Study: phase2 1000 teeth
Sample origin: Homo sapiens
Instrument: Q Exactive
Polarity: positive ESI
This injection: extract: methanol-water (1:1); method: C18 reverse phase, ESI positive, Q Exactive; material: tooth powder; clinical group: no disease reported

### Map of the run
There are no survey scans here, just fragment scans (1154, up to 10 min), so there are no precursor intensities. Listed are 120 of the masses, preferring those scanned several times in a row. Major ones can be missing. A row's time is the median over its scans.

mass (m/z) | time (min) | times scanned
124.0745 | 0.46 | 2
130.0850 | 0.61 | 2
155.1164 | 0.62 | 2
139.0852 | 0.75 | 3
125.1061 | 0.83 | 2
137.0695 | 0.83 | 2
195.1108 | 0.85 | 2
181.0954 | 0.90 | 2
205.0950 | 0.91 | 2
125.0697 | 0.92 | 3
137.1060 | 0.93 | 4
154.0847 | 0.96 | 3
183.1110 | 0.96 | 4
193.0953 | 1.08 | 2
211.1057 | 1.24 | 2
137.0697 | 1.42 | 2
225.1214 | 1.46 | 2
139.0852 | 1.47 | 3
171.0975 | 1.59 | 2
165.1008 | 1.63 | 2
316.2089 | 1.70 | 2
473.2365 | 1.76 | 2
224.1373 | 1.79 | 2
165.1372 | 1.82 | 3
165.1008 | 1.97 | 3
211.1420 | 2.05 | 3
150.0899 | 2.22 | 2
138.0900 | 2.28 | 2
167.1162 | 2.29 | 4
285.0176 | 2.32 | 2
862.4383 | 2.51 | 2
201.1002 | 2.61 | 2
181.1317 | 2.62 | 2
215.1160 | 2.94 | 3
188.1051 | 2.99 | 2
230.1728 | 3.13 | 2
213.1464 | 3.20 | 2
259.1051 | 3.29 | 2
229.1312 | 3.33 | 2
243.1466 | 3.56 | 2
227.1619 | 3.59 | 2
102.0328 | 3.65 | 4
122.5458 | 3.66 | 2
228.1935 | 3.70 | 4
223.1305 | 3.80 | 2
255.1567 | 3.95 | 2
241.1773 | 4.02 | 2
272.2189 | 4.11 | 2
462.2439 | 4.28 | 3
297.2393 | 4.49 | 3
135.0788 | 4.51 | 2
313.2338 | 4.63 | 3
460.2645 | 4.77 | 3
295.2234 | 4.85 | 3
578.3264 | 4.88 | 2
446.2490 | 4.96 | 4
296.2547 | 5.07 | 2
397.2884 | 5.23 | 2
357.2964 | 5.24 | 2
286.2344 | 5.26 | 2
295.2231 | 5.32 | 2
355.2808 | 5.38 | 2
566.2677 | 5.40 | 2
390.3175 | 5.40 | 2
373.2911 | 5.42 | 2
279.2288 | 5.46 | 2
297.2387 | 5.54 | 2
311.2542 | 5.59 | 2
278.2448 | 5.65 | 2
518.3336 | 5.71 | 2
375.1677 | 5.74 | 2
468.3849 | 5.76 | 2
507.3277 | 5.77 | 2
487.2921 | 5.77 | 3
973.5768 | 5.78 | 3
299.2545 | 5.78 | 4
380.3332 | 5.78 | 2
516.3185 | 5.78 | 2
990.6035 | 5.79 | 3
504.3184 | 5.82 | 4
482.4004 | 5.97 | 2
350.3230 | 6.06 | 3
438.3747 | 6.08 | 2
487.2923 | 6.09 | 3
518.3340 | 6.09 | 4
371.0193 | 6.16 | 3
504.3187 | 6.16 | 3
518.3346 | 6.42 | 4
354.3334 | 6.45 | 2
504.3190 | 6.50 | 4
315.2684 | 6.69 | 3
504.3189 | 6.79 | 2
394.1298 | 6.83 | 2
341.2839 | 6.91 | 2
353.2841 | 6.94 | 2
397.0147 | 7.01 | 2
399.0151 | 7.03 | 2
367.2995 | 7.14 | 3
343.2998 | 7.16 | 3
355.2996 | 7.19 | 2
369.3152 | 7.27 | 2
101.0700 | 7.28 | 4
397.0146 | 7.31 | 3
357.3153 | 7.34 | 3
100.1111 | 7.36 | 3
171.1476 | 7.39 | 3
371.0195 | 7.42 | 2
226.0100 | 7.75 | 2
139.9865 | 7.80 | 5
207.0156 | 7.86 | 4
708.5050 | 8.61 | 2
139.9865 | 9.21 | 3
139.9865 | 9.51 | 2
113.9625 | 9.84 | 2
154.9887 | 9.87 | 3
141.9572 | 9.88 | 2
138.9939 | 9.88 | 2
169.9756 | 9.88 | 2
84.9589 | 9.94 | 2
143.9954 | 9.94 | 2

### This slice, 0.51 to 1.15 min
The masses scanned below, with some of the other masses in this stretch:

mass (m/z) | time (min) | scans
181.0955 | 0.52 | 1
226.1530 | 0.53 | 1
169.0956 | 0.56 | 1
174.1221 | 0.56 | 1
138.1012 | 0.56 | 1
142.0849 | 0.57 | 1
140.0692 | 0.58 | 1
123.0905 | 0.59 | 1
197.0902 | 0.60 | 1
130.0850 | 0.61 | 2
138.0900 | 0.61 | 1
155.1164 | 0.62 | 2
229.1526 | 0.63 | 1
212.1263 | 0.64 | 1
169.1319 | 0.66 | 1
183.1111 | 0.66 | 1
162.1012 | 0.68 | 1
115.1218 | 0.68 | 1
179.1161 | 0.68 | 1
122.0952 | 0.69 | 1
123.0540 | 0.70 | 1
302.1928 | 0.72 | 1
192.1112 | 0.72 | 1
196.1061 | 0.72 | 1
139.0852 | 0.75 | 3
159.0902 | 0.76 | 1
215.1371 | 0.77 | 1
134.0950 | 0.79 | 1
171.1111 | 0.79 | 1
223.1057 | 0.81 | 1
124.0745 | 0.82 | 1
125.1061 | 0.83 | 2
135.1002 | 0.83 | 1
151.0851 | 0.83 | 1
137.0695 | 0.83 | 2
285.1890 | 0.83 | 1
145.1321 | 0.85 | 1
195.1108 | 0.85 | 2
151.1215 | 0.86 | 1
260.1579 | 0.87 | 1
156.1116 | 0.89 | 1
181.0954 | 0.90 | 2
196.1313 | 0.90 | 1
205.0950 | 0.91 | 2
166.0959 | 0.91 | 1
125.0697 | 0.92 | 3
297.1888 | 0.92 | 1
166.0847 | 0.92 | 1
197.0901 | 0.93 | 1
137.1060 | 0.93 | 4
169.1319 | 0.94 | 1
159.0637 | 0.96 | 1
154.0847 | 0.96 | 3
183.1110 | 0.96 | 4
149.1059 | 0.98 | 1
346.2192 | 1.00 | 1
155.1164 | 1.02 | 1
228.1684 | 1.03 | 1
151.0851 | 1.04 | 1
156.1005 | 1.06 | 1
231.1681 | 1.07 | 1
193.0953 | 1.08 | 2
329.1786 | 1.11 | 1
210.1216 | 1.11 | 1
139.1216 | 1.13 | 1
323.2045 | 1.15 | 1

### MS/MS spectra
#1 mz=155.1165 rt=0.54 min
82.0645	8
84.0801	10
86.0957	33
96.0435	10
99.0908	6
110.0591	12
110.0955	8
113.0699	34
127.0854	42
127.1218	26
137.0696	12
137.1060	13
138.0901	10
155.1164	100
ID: Ion formula C8H15N2O+; adduct and structure open. (p = 0.99).
Peak formulas, by exact mass: 82.0645 C5H8N+; 84.0801 C5H10N+; 86.0957 C5H12N+; 96.0435 C5H6NO+; 99.0908 C5H11N2+; 110.0591 C6H8NO+; 110.0955 C7H12N+; 113.0699 C5H9N2O+; 127.0854 C6H11N2O+; 127.1218 C7H15N2+; 137.1060 C8H13N2+; 138.0901 C8H12NO+; 155.1164 C8H15N2O+ precursor

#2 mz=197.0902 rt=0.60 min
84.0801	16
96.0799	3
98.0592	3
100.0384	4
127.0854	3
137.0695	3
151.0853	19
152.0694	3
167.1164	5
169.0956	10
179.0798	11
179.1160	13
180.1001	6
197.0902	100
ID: Ion formula C9H13N2O3+; adduct and structure open. (p = 0.99).
Peak formulas, by exact mass: 84.0801 C5H10N+; 96.0799 C6H10N+; 98.0592 C5H8NO+; 100.0384 C4H6NO2+; 127.0854 C6H11N2O+; 137.0695 C7H9N2O+; 151.0853 C8H11N2O+; 152.0694 C8H10NO2+; 169.0956 C8H13N2O2+; 179.0798 C9H11N2O2+; 197.0902 C9H13N2O3+ precursor

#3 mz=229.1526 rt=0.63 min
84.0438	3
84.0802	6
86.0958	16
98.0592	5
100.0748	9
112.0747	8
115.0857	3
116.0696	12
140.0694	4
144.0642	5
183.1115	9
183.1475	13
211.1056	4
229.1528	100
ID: Likely formula C11H20N2O3 ([M+H]+, ion C11H21N2O3+). (p = 0.99). Likely class: Carboxylic acids and derivatives.
Peak formulas, by exact mass: 84.0438 C4H6NO+; 84.0802 C5H10N+; 86.0958 C5H12N+; 98.0592 C5H8NO+; 100.0748 C5H10NO+; 112.0747 C6H10NO+; 115.0857 C5H11N2O+; 116.0696 C5H10NO2+; 140.0694 C7H10NO2+; 144.0642 C6H10NO3+; 183.1115 C9H15N2O2+; 183.1475 C10H19N2O+; 229.1528 C11H21N2O3+ precursor

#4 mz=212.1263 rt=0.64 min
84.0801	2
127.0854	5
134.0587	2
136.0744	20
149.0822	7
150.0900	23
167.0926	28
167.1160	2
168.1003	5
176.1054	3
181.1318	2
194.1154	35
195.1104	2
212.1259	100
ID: Ion formula C11H18NO3+; adduct and structure open. (p = 1.00).
Peak formulas, by exact mass: 84.0801 C5H10N+; 134.0587 C8H8NO+; 136.0744 C8H10NO+; 149.0822 C9H11NO+•; 150.0900 C9H12NO+; 167.0926 C9H13NO2+•; 168.1003 C9H14NO2+; 176.1054 C11H14NO+; 194.1154 C11H16NO2+; 212.1259 C11H18NO3+ precursor

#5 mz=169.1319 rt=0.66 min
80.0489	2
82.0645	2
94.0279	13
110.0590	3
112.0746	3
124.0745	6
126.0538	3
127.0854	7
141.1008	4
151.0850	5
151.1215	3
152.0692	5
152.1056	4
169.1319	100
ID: Likely formula C9H16N2O ([M+H]+, ion C9H17N2O+). (p = 0.84).
Peak formulas, by exact mass: 80.0489 C5H6N+; 82.0645 C5H8N+; 110.0590 C6H8NO+; 112.0746 C6H10NO+; 124.0745 C7H10NO+; 127.0854 C6H11N2O+; 141.1008 C7H13N2O+; 151.1215 C9H15N2+; 152.1056 C9H14NO+; 169.1319 C9H17N2O+ precursor

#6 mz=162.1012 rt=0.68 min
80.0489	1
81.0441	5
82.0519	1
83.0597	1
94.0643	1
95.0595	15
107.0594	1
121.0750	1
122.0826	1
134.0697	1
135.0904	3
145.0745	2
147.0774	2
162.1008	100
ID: Ion formula C9H12N3+; adduct and structure open. (p = 0.99).
Peak formulas, by exact mass: 80.0489 C5H6N+; 81.0441 C4H5N2+; 83.0597 C4H7N2+; 94.0643 C6H8N+; 95.0595 C5H7N2+; 107.0594 C6H7N2+; 121.0750 C7H9N2+; 134.0697 C7H8N3+; 135.0904 C8H11N2+; 145.0745 C9H9N2+; 147.0774 C8H9N3+•; 162.1008 C9H12N3+ precursor

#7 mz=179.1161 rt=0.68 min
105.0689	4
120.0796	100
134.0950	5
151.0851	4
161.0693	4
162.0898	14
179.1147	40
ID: Ion formula C10H15N2O+; adduct and structure open. (p = 1.00).
Peak formulas, by exact mass: 120.0796 C8H10N+; 134.0950 C9H12N+; 162.0898 C10H12NO+; 179.1147 C10H15N2O+ precursor

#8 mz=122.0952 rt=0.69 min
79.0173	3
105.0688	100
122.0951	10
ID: Ion formula C8H12N+; adduct and structure open. (p = 1.00). Likely class: Benzene and substituted derivatives.
Peak formulas, by exact mass: 105.0688 C8H9+; 122.0951 C8H12N+ precursor

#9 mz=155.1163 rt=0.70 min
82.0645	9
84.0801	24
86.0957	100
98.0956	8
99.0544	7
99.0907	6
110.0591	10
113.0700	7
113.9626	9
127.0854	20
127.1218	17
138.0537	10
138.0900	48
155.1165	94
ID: Ion formula C8H15N2O+; adduct and structure open. (p = 0.99).
Peak formulas, by exact mass: 82.0645 C5H8N+; 84.0801 C5H10N+; 86.0957 C5H12N+; 98.0956 C6H12N+; 99.0544 C4H7N2O+; 99.0907 C5H11N2+; 110.0591 C6H8NO+; 113.0700 C5H9N2O+; 127.0854 C6H11N2O+; 127.1218 C7H15N2+; 138.0900 C8H12NO+; 155.1165 C8H15N2O+ precursor

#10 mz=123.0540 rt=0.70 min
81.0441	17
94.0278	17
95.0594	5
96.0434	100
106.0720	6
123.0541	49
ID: Likely formula C6H6N2O ([M+H]+, ion C6H7N2O+). (p = 0.90).
Peak formulas, by exact mass: 81.0441 C4H5N2+; 94.0278 C5H4NO+; 95.0594 C5H7N2+; 96.0434 C5H6NO+; 123.0541 C6H7N2O+ precursor

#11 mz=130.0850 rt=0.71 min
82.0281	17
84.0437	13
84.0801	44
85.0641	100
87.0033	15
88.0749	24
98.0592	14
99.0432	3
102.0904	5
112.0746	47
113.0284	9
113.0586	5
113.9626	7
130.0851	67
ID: Likely formula C6H11NO2 ([M+H]+, ion C6H12NO2+). (p = 0.75).
Peak formulas, by exact mass: 82.0281 C4H4NO+; 84.0437 C4H6NO+; 84.0801 C5H10N+; 85.0641 C5H9O+; 88.0749 C4H10NO+; 98.0592 C5H8NO+; 102.0904 C5H12NO+; 112.0746 C6H10NO+; 113.0586 C6H9O2+; 130.0851 C6H12NO2+ precursor

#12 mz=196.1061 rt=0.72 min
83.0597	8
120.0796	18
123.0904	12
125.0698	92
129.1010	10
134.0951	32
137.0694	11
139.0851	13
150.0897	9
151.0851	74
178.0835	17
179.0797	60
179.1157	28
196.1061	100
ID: Ion formula probably C9H14N3O2+. (p = 0.89).
Peak formulas, by exact mass: 83.0597 C4H7N2+; 120.0796 C8H10N+; 123.0904 C7H11N2+; 125.0698 C6H9N2O+; 129.1010 C6H13N2O+; 137.0694 C7H9N2O+; 139.0851 C7H11N2O+; 151.0851 C8H11N2O+; 179.0797 C9H11N2O2+; 196.1061 C9H14N3O2+ precursor

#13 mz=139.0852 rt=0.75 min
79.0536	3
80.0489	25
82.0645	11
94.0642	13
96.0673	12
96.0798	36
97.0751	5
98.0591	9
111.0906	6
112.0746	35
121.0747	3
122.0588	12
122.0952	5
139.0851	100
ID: Ion formula C7H11N2O+; adduct and structure open. (p = 1.00).
Peak formulas, by exact mass: 79.0536 C6H7+; 80.0489 C5H6N+; 82.0645 C5H8N+; 94.0642 C6H8N+; 96.0798 C6H10N+; 97.0751 C5H9N2+; 98.0591 C5H8NO+; 111.0906 C6H11N2+; 112.0746 C6H10NO+; 121.0747 C7H9N2+; 122.0588 C7H8NO+; 139.0851 C7H11N2O+ precursor

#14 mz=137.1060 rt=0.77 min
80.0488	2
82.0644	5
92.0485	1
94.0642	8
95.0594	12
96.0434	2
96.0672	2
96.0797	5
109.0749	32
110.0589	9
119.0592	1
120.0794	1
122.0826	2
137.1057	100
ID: Ion formula C8H13N2+; adduct and structure open. (p = 1.00).
Peak formulas, by exact mass: 80.0488 C5H6N+; 82.0644 C5H8N+; 92.0485 C6H6N+; 94.0642 C6H8N+; 95.0594 C5H7N2+; 96.0797 C6H10N+; 109.0749 C6H9N2+; 120.0794 C8H10N+; 137.1057 C8H13N2+ precursor

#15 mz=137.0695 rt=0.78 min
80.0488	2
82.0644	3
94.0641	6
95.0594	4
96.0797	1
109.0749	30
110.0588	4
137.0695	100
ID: Ion formula C7H9N2O+; adduct and structure open. (p = 1.00).
Peak formulas, by exact mass: 80.0488 C5H6N+; 82.0644 C5H8N+; 94.0641 C6H8N+; 95.0594 C5H7N2+; 109.0749 C6H9N2+; 110.0588 C6H8NO+; 137.0695 C7H9N2O+ precursor

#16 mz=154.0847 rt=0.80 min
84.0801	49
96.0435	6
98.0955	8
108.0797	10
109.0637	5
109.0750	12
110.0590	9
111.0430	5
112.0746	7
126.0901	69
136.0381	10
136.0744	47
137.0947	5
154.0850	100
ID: Ion formula C8H12NO2+; adduct and structure open. (p = 0.98).
Peak formulas, by exact mass: 84.0801 C5H10N+; 96.0435 C5H6NO+; 98.0955 C6H12N+; 108.0797 C7H10N+; 109.0637 C7H9O+; 110.0590 C6H8NO+; 111.0430 C6H7O2+; 112.0746 C6H10NO+; 126.0901 C7H12NO+; 136.0744 C8H10NO+; 154.0850 C8H12NO2+ precursor

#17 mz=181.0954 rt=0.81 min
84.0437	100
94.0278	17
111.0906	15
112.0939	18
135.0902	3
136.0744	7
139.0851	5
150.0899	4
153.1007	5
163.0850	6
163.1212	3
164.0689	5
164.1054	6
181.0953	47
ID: Ion formula C9H13N2O2+; adduct and structure open. (p = 0.93).
Peak formulas, by exact mass: 84.0437 C4H6NO+; 94.0278 C5H4NO+; 111.0906 C6H11N2+; 136.0744 C8H10NO+; 139.0851 C7H11N2O+; 153.1007 C8H13N2O+; 163.0850 C9H11N2O+; 164.0689 C9H10NO2+; 181.0953 C9H13N2O2+ precursor

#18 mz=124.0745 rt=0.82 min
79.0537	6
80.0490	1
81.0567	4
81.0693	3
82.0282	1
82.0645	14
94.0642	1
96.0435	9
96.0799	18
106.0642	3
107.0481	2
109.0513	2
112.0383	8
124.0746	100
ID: Ion formula C7H10NO+; adduct and structure open. (p = 0.99).
Peak formulas, by exact mass: 79.0537 C6H7+; 80.0490 C5H6N+; 81.0693 C6H9+; 82.0282 C4H4NO+; 82.0645 C5H8N+; 94.0642 C6H8N+; 96.0435 C5H6NO+; 96.0799 C6H10N+; 106.0642 C7H8N+; 107.0481 C7H7O+; 109.0513 C6H7NO+•; 124.0746 C7H10NO+ precursor

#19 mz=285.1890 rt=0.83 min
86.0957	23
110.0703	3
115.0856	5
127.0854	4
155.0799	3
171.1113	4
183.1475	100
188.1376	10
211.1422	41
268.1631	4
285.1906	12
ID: Melanocyte-inhibiting factor, CC(C)CC(NC(=O)C1CCCN1)C(=O)NCC(N)=O or a close isomer (C13H24N4O3, [M+H]+). (p = 0.99). Likely class: Carboxylic acids and derivatives.
Candidates for C13H24N4O3 [M+H]+, with the chance of each: Melanocyte-inhibiting factor, CC(C)CC(NC(=O)C1CCCN1)C(=O)NCC(N)=O (0.14); other (0.86)
Peak formulas, by exact mass: 86.0957 C5H12N+; 115.0856 C5H11N2O+; 171.1113 C8H15N2O2+; 183.1475 C10H19N2O+; 188.1376 C8H18N3O2+; 211.1422 C11H19N2O2+; 268.1631 C13H22N3O3+; 285.1906 C13H25N4O3+ precursor

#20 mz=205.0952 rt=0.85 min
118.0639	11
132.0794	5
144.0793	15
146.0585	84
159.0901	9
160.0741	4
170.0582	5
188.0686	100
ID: [M+H]+ of Tryptophan (C11H12N2O2); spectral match. c12ccccc1c(CC(N)C(=O)O)c[nH]2 Ambiguous: O=C(O)CNCc1c[nH]c2ccccc12 fits too. Belongs to Indoles and derivatives.
Peak formulas, by exact mass: 118.0639 C8H8N+; 132.0794 C9H10N+; 144.0793 C10H10N+; 146.0585 C9H8NO+; 159.0901 C10H11N2+; 160.0741 C10H10NO+; 170.0582 C11H8NO+; 188.0686 C11H10NO2+

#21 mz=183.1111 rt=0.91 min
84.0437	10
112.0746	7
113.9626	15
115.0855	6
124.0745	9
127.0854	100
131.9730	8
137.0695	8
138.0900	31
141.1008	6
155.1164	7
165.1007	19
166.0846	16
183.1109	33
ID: Ion formula C9H15N2O2+; adduct and structure open. (p = 0.97).
Peak formulas, by exact mass: 84.0437 C4H6NO+; 112.0746 C6H10NO+; 115.0855 C5H11N2O+; 124.0745 C7H10NO+; 127.0854 C6H11N2O+; 137.0695 C7H9N2O+; 138.0900 C8H12NO+; 141.1008 C7H13N2O+; 155.1164 C8H15N2O+; 165.1007 C9H13N2O+; 166.0846 C9H12NO2+; 183.1109 C9H15N2O2+ precursor

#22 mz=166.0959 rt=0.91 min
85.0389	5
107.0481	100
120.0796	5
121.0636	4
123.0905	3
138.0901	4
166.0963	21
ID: Likely formula C8H11N3O ([M+H]+, ion C8H12N3O+). (p = 0.92).
Candidates for C8H11N3O [M+H]+, with the chance of each: 2-[(4-hydroxyphenyl)methyl]guanidine, NC(N)=NCc1ccc(O)cc1 (0.15); CN=NNCc1ccc(O)cc1 (in silico) (0.08); other (0.77)
Peak formulas, by exact mass: 85.0389 C3H5N2O+; 107.0481 C7H7O+; 166.0963 C8H12N3O+ precursor

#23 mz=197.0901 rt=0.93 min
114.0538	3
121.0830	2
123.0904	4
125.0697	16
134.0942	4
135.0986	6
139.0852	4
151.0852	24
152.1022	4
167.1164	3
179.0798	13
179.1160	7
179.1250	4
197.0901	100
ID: Ion formula C9H13N2O3+; adduct and structure open. (p = 0.99).
Peak formulas, by exact mass: 114.0538 C5H8NO2+; 123.0904 C7H11N2+; 125.0697 C6H9N2O+; 139.0852 C7H11N2O+; 151.0852 C8H11N2O+; 179.0798 C9H11N2O2+; 197.0901 C9H13N2O3+ precursor

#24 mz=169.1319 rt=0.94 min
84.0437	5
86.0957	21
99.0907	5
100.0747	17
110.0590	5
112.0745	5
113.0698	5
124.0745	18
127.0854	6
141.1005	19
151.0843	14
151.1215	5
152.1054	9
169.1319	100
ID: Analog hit: a known compound | CC=CC(=O)NCCCCCN | [M+H]+ | delta -2.0157 | -H2. Formula C9H16N2O, [M+H]+. The formula is firmer than the structure.
Peak formulas, by exact mass: 84.0437 C4H6NO+; 86.0957 C5H12N+; 100.0747 C5H10NO+; 110.0590 C6H8NO+; 112.0745 C6H10NO+; 113.0698 C5H9N2O+; 124.0745 C7H10NO+; 127.0854 C6H11N2O+; 141.1005 C7H13N2O+; 151.1215 C9H15N2+; 152.1054 C9H14NO+; 169.1319 C9H17N2O+ precursor

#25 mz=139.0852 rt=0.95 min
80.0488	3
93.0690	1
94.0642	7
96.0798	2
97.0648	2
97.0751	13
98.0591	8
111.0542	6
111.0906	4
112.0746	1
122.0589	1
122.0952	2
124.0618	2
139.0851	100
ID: Ion formula C7H11N2O+; adduct and structure open. (p = 0.97).
Peak formulas, by exact mass: 80.0488 C5H6N+; 94.0642 C6H8N+; 96.0798 C6H10N+; 97.0648 C6H9O+; 97.0751 C5H9N2+; 98.0591 C5H8NO+; 111.0542 C5H7N2O+; 111.0906 C6H11N2+; 112.0746 C6H10NO+; 122.0589 C7H8NO+; 124.0618 C6H8N2O+•; 139.0851 C7H11N2O+ precursor

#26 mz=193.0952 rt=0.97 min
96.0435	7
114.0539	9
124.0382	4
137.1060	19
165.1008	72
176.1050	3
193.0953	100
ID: Ion formula C10H13N2O2+; adduct and structure open. (p = 0.98).
Peak formulas, by exact mass: 96.0435 C5H6NO+; 114.0539 C5H8NO2+; 124.0382 C6H6NO2+; 137.1060 C8H13N2+; 165.1008 C9H13N2O+; 193.0953 C10H13N2O2+ precursor

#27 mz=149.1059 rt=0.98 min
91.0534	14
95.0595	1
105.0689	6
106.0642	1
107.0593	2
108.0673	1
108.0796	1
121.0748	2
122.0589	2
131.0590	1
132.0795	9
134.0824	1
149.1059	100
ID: Ion formula C9H13N2+; adduct and structure open. (p = 0.99).
Peak formulas, by exact mass: 91.0534 C7H7+; 95.0595 C5H7N2+; 105.0689 C8H9+; 106.0642 C7H8N+; 107.0593 C6H7N2+; 108.0796 C7H10N+; 121.0748 C7H9N2+; 132.0795 C9H10N+; 149.1059 C9H13N2+ precursor

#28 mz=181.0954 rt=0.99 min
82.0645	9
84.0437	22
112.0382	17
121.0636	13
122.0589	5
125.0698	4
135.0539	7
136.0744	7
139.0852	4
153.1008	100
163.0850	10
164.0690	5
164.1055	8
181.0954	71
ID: Ion formula C9H13N2O2+; adduct and structure open. (p = 0.99).
Peak formulas, by exact mass: 82.0645 C5H8N+; 84.0437 C4H6NO+; 112.0382 C5H6NO2+; 121.0636 C8H9O+; 122.0589 C7H8NO+; 125.0698 C6H9N2O+; 135.0539 C7H7N2O+; 136.0744 C8H10NO+; 139.0852 C7H11N2O+; 153.1008 C8H13N2O+; 163.0850 C9H11N2O+; 164.0690 C9H10NO2+; 181.0954 C9H13N2O2+ precursor

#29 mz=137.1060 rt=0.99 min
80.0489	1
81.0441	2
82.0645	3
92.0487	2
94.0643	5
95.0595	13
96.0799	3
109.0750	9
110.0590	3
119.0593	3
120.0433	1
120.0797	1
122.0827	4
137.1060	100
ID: Ion formula C8H13N2+; adduct and structure open. (p = 1.00).
Peak formulas, by exact mass: 80.0489 C5H6N+; 81.0441 C4H5N2+; 82.0645 C5H8N+; 92.0487 C6H6N+; 94.0643 C6H8N+; 95.0595 C5H7N2+; 96.0799 C6H10N+; 109.0750 C6H9N2+; 120.0797 C8H10N+; 122.0827 C7H10N2+•; 137.1060 C8H13N2+ precursor

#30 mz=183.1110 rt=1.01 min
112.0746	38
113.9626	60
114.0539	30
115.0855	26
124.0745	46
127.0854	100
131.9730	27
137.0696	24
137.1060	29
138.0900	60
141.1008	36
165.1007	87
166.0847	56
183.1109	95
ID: Ion formula C9H15N2O2+; adduct and structure open. (p = 0.97).
Peak formulas, by exact mass: 112.0746 C6H10NO+; 114.0539 C5H8NO2+; 115.0855 C5H11N2O+; 124.0745 C7H10NO+; 127.0854 C6H11N2O+; 137.0696 C7H9N2O+; 137.1060 C8H13N2+; 138.0900 C8H12NO+; 141.1008 C7H13N2O+; 165.1007 C9H13N2O+; 166.0847 C9H12NO2+; 183.1109 C9H15N2O2+ precursor

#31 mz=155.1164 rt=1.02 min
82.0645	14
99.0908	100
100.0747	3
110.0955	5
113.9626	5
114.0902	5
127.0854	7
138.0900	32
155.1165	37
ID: Ion formula C8H15N2O+; adduct and structure open. (p = 0.99).
Peak formulas, by exact mass: 82.0645 C5H8N+; 99.0908 C5H11N2+; 110.0955 C7H12N+; 114.0902 C6H12NO+; 127.0854 C6H11N2O+; 138.0900 C8H12NO+; 155.1165 C8H15N2O+ precursor

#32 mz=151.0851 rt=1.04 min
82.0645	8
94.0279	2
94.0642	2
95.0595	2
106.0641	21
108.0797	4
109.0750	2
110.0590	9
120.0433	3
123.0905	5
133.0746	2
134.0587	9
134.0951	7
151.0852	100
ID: Ion formula C8H11N2O+; adduct and structure open. (p = 0.99).
Peak formulas, by exact mass: 82.0645 C5H8N+; 94.0279 C5H4NO+; 94.0642 C6H8N+; 95.0595 C5H7N2+; 106.0641 C7H8N+; 108.0797 C7H10N+; 109.0750 C6H9N2+; 110.0590 C6H8NO+; 120.0433 C7H6NO+; 123.0905 C7H11N2+; 133.0746 C8H9N2+; 134.0587 C8H8NO+; 151.0852 C8H11N2O+ precursor

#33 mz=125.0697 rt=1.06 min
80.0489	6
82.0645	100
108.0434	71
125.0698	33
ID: Likely formula C6H8N2O ([M+H]+, ion C6H9N2O+). (p = 0.93).
Peak formulas, by exact mass: 80.0489 C5H6N+; 82.0645 C5H8N+; 108.0434 C6H6NO+; 125.0698 C6H9N2O+ precursor

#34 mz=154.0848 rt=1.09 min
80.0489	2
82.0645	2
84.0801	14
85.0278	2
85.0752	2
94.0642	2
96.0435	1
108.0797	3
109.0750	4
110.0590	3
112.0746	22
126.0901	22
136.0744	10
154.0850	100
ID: Ion formula C8H12NO2+; adduct and structure open. (p = 0.98).
Peak formulas, by exact mass: 80.0489 C5H6N+; 82.0645 C5H8N+; 84.0801 C5H10N+; 85.0278 C4H5O2+; 94.0642 C6H8N+; 96.0435 C5H6NO+; 108.0797 C7H10N+; 110.0590 C6H8NO+; 112.0746 C6H10NO+; 126.0901 C7H12NO+; 136.0744 C8H10NO+; 154.0850 C8H12NO2+ precursor

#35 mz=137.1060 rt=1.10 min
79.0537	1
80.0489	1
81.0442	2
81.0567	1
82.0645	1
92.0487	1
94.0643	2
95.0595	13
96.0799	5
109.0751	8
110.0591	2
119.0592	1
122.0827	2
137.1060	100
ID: Ion formula C8H13N2+; adduct and structure open. (p = 1.00).
Peak formulas, by exact mass: 79.0537 C6H7+; 80.0489 C5H6N+; 81.0442 C4H5N2+; 82.0645 C5H8N+; 92.0487 C6H6N+; 94.0643 C6H8N+; 95.0595 C5H7N2+; 96.0799 C6H10N+; 109.0751 C6H9N2+; 122.0827 C7H10N2+•; 137.1060 C8H13N2+ precursor

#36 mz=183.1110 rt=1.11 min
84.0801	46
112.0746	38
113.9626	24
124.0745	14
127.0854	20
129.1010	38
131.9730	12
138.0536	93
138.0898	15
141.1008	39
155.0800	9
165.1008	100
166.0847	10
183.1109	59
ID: Likely formula C9H14N2O2 ([M+H]+, ion C9H15N2O2+). (p = 0.74).
Peak formulas, by exact mass: 84.0801 C5H10N+; 112.0746 C6H10NO+; 124.0745 C7H10NO+; 127.0854 C6H11N2O+; 129.1010 C6H13N2O+; 138.0536 C7H8NO2+; 138.0898 C8H12NO+; 141.1008 C7H13N2O+; 155.0800 C7H11N2O2+; 165.1008 C9H13N2O+; 166.0847 C9H12NO2+; 183.1109 C9H15N2O2+ precursor

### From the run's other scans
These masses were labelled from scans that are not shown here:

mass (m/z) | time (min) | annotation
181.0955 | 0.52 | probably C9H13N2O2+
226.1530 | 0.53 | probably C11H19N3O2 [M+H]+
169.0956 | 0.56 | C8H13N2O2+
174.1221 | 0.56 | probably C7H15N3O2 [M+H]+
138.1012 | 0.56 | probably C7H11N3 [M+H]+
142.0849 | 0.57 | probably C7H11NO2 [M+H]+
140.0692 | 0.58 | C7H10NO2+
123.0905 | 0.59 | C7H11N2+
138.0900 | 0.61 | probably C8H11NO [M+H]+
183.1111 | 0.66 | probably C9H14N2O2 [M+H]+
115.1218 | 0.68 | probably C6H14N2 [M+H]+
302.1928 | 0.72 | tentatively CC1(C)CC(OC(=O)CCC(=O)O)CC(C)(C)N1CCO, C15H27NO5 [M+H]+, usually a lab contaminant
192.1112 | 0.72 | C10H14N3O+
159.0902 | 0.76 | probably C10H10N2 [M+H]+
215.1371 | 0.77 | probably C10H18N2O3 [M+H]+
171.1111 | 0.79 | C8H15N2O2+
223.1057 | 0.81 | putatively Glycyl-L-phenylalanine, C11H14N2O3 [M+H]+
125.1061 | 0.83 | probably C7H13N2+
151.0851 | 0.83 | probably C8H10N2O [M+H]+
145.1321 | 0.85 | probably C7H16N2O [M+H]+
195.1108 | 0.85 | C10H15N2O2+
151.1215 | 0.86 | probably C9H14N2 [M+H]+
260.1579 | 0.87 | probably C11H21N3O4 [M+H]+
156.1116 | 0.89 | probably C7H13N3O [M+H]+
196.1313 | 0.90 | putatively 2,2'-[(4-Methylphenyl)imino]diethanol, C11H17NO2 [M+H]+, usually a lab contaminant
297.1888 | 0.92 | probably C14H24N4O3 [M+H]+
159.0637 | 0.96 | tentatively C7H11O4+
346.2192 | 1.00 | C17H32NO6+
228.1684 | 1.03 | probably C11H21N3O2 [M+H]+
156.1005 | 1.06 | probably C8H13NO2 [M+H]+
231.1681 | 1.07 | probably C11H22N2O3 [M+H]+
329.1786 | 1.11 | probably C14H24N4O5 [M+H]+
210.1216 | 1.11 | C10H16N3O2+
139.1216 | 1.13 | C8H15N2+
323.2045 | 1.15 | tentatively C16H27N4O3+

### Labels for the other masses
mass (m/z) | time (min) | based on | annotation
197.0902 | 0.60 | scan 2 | C9H13N2O3+
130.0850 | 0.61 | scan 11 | probably C6H11NO2 [M+H]+
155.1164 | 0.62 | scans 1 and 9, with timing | probably [M+NH4]+ of the molecule that gives 138.0900 (C8H11NO)
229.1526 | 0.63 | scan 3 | probably C11H20N2O3 [M+H]+
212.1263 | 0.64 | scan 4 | C11H18NO3+
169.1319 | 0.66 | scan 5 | probably C9H16N2O [M+H]+
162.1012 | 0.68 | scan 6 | C9H12N3+
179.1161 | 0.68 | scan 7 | C10H15N2O+
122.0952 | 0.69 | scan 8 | C8H12N+
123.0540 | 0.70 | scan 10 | probably C6H6N2O [M+H]+
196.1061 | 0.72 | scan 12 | tentatively C9H14N3O2+
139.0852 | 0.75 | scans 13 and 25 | C7H11N2O+
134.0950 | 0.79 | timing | probably [M+H-NH3]+ of the molecule that gives 151.1215 (C9H14N2)
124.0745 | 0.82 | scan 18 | C7H10NO+
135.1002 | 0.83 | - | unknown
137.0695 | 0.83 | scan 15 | C7H9N2O+
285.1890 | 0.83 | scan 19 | Melanocyte-inhibiting factor or an isomer, C13H24N4O3 [M+H]+
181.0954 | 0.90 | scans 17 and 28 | C9H13N2O2+
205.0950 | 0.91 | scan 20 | putatively Tryptophan or an isomer, C11H12N2O2 [M+H]+
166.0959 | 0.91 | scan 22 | probably C8H11N3O [M+H]+
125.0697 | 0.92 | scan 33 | probably C6H8N2O [M+H]+
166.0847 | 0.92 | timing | probably [M+H-NH3]+ of the molecule that gives 183.1110 (C9H14N2O2)
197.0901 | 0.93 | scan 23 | C9H13N2O3+
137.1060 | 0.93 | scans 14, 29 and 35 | C8H13N2+
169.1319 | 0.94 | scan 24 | probably C9H16N2O [M+H]+
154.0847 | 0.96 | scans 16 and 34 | C8H12NO2+
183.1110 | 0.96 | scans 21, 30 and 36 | probably C9H14N2O2 [M+H]+
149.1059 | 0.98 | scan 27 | C9H13N2+
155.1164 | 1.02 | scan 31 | C8H15N2O+
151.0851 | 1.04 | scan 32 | C8H11N2O+
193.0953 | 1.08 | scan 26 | C10H13N2O2+

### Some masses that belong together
- At 0.61 min, 2 masses probably come from one molecule, C8H11NO: 138.0900 [M+H]+ and 155.1164 [M+NH4]+.
- At 0.86 min, 2 masses probably come from one molecule, C9H14N2: 151.1215 [M+H]+ and 134.0950 [M+H-NH3]+.
- At 0.96 min, 2 masses probably come from one molecule, C9H14N2O2: 183.1110 [M+H]+ and 166.0847 [M+H-NH3]+.